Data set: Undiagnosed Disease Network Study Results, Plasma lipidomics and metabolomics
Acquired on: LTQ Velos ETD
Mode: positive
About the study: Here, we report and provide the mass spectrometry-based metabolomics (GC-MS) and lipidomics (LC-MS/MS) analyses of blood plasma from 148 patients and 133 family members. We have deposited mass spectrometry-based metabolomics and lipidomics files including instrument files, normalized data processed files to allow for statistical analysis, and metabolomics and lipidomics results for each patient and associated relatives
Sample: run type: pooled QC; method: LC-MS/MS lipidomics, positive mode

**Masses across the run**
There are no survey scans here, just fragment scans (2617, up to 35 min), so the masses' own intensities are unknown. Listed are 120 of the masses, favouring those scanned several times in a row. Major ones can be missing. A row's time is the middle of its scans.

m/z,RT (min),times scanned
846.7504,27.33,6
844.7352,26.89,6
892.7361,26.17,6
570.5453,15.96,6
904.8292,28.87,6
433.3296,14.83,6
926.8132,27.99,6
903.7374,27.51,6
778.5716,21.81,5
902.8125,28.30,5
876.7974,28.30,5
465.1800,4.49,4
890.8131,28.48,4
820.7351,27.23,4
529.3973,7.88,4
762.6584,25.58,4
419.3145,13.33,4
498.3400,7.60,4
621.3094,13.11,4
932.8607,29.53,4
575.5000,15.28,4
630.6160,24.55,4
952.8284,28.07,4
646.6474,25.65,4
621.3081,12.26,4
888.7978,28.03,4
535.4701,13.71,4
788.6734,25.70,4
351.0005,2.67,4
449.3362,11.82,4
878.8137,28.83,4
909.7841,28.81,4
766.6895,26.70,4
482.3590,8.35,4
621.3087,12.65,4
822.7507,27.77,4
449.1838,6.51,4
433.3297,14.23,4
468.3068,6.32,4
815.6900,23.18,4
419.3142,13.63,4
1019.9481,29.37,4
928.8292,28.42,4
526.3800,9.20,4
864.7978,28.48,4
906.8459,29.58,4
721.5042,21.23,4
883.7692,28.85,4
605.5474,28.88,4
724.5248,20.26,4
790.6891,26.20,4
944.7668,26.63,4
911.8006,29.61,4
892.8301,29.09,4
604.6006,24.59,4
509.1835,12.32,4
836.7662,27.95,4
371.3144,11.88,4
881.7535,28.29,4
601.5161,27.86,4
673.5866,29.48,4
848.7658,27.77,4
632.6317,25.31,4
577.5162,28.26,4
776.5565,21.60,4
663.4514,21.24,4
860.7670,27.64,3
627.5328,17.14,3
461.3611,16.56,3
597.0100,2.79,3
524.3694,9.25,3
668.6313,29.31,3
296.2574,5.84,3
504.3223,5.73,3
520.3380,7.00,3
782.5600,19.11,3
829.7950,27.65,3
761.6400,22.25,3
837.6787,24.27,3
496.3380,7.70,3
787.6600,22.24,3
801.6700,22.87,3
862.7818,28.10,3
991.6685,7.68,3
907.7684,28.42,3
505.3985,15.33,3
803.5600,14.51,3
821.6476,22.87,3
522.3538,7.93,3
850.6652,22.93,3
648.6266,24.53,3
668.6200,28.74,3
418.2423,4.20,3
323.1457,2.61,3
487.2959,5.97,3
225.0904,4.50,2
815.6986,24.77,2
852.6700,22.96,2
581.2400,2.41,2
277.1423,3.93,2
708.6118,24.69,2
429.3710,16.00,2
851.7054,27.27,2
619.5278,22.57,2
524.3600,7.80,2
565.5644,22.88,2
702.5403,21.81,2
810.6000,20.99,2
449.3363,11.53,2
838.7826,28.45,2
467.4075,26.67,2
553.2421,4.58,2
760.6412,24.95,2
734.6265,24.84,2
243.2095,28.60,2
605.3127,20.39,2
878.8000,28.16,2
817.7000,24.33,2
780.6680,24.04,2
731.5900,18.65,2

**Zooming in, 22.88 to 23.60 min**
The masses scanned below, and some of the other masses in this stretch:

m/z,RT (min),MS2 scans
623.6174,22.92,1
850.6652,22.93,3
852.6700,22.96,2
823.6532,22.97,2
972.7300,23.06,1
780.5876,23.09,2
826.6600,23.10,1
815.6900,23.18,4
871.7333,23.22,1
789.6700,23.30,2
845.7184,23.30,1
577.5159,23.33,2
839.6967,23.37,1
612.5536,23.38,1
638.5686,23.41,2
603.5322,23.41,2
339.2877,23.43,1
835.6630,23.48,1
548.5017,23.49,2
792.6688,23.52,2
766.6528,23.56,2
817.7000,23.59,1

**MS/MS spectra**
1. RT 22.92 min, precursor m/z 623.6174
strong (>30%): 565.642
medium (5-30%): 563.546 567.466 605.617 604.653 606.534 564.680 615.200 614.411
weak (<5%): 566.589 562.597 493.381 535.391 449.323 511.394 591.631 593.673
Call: Reads as inorganic or metal-containing ion. A better scan would help confirm this.

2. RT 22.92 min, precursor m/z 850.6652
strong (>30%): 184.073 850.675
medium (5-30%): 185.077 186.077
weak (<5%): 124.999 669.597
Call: Lipid: PC O-42:5 (C50H92NO7P, [M+H]+).
Annotated peaks: 850.675: C50H93NO7P+ (precursor) | 184.073: C5H15NO4P+

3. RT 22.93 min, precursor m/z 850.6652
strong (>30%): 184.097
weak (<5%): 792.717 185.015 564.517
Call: Likely the lipid PC 42:3 (C50H94NO8P, [M+H-H2O]+).
Annotated peaks: 184.097: C9H14NO3+

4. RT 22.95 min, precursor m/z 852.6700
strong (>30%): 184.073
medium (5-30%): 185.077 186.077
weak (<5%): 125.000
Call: Likely the lipid PC O-42:5 (C50H92NO7P, [M+H]+). The selected precursor is its M+2 isotope peak.

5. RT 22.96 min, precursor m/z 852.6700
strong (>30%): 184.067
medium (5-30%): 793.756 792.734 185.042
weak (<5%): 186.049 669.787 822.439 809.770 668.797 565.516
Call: Tentative composition C50H93NO7P+. The selected precursor is its M+2 isotope peak.

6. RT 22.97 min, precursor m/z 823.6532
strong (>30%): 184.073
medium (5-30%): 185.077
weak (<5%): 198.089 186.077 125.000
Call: Tentative composition C46H91N2NaO6P+. The selected precursor is its M+2 isotope peak.

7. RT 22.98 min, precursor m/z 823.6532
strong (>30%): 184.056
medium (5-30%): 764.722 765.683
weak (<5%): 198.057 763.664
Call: Tentative composition C46H91N2NaO6P+. The selected precursor is its M+2 isotope peak.

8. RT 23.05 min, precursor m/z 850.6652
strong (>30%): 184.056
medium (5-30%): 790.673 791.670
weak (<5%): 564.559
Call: Tentative composition C50H93NO7P+. A better scan would help confirm this.

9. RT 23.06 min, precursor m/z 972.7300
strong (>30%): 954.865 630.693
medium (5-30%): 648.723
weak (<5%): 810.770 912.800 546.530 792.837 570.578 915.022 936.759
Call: Ion formula C54H102NO13+; adduct and structure open. A better scan would help confirm this. Much of the strong signal is not assigned to this ion.

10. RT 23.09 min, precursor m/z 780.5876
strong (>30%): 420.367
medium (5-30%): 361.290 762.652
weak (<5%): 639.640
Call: Tentative composition C45H83NO7P+. A better scan would help confirm this.

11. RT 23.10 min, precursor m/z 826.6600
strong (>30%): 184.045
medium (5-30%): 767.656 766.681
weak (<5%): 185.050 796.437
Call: Tentative composition C48H91NO7P+. The selected precursor is its M+2 isotope peak.

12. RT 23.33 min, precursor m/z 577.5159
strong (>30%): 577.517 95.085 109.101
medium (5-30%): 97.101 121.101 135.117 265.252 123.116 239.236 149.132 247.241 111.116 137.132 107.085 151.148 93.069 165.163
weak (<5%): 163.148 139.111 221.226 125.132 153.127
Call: Ion formula C37H69O4+; adduct and structure open. Likely class: Glycerolipids.
Annotated peaks: 577.517: C37H69O4+ (precursor) | 265.252: C18H33O+ | 247.241: C18H31+ | 239.236: C16H31O+ | 221.226: C16H29+ | 165.163: C12H21+ | 163.148: C12H19+ | 153.127: C10H17O+ | 151.148: C11H19+ | 149.132: C11H17+ | 139.111: C9H15O+ | 137.132: C10H17+ | 135.117: C10H15+ | 125.132: C9H17+ | 123.116: C9H15+ | 121.101: C9H13+ | 111.116: C8H15+ | 109.101: C8H13+ | 107.085: C8H11+ | 97.101: C7H13+ | 95.085: C7H11+ | 93.069: C7H9+

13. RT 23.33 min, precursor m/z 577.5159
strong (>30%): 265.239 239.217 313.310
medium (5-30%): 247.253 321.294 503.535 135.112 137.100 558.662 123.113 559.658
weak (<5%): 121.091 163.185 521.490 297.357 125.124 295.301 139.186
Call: Ion formula C37H69O4+; adduct and structure open. A better scan would help confirm this.

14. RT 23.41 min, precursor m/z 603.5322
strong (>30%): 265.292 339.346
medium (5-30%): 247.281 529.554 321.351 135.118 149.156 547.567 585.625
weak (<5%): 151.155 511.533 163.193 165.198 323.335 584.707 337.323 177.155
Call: Tentative composition C39H71O4+.

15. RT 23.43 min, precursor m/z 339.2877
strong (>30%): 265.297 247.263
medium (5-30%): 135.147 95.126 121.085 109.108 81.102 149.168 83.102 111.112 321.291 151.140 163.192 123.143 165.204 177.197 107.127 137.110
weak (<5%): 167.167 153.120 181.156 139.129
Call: Ion formula C21H39O3+; adduct and structure open. A better scan would help confirm this. Much of the strong signal is not assigned to this ion.

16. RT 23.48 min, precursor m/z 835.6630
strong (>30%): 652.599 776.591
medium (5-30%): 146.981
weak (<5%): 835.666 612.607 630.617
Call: Lipid SM 42:2;O2 (C47H93N2O6P, [M+Na]+); chains and positions are not fixed.
Annotated peaks: 835.666: C47H93N2NaO6P+ (precursor) | 776.591: C44H84NNaO6P+ (loss of C3H9N) | 146.981: C2H5NaO4P+

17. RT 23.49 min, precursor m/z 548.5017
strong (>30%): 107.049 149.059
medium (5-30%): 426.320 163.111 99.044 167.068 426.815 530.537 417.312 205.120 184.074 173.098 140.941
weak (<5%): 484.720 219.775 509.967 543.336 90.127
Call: [M+NH4]+ of C35H62O3; probably Irganox 1076, CCCCCCCCCCCCCCCCCCOC(=O)CCc1cc(C(C)(C)C)c(O)c(C(C)(C)C)c1 or a near isomer. Likely class: Fatty Acyls. A better scan would help confirm this.
Annotated peaks: 163.111: C11H15O+ | 149.059: C9H9O2+ | 107.049: C7H7O+ | 99.044: C5H7O2+

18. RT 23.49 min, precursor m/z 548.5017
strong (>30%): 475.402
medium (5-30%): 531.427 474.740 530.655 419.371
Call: Ion formula C35H66NO3+; adduct and structure open. A better scan would help confirm this.

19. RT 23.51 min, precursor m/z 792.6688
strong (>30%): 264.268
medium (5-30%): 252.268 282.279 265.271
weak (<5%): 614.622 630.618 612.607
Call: Likely the lipid HexCer 42:2;O2 (C48H91NO8, [M+H-H2O]+).
Annotated peaks: 614.622: C42H80NO+ | 282.279: C18H36NO+ | 264.268: C18H34N+ | 252.268: C17H34N+

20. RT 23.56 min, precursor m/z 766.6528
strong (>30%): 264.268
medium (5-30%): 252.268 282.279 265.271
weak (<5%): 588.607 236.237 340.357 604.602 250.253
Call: Ion C46H88NO7+, likely [M+H-H2O]+ of C46H89NO8; structure open.
Annotated peaks: 588.607: C40H78NO+ | 282.279: C18H36NO+ | 264.268: C18H34N+ | 252.268: C17H34N+

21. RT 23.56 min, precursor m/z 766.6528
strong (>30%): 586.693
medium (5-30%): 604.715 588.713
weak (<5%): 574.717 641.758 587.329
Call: Ion formula C46H88NO7+; adduct and structure open. A better scan would help confirm this. Much of the strong signal is not assigned to this ion.

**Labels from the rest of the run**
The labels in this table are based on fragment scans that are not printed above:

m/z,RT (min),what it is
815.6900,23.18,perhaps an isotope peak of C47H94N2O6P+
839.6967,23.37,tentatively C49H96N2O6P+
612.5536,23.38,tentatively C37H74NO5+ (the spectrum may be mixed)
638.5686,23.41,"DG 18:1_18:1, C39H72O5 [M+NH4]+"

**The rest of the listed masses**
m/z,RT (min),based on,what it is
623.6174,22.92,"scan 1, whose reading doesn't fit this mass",unknown
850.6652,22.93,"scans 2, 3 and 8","PC O-42:5, C50H92NO7P [M+H]+"
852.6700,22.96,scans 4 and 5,perhaps an isotope peak of C50H93NO7P+
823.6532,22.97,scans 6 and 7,perhaps an isotope peak of C46H91N2NaO6P+
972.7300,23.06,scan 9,probably C54H102NO13+ (the spectrum may be mixed)
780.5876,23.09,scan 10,tentatively C45H83NO7P+
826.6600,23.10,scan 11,perhaps an isotope peak of C48H91NO7P+
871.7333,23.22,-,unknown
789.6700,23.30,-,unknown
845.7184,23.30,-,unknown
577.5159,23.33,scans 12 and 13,C37H69O4+
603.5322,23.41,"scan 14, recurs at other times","tentatively C39H71O4+ (perhaps background, or a peak's tail)"
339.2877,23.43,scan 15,probably C21H39O3+ (the spectrum may be mixed)
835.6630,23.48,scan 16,"SM 42:2;O2, C47H93N2O6P [M+Na]+"
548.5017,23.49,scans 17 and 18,"likely Irganox 1076 or an isomer, C35H62O3 [M+NH4]+, usually a lab contaminant"
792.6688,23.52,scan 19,"likely HexCer 42:2;O2, C48H91NO8 [M+H-H2O]+"
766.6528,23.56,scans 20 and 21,probably C46H89NO8 [M+H-H2O]+
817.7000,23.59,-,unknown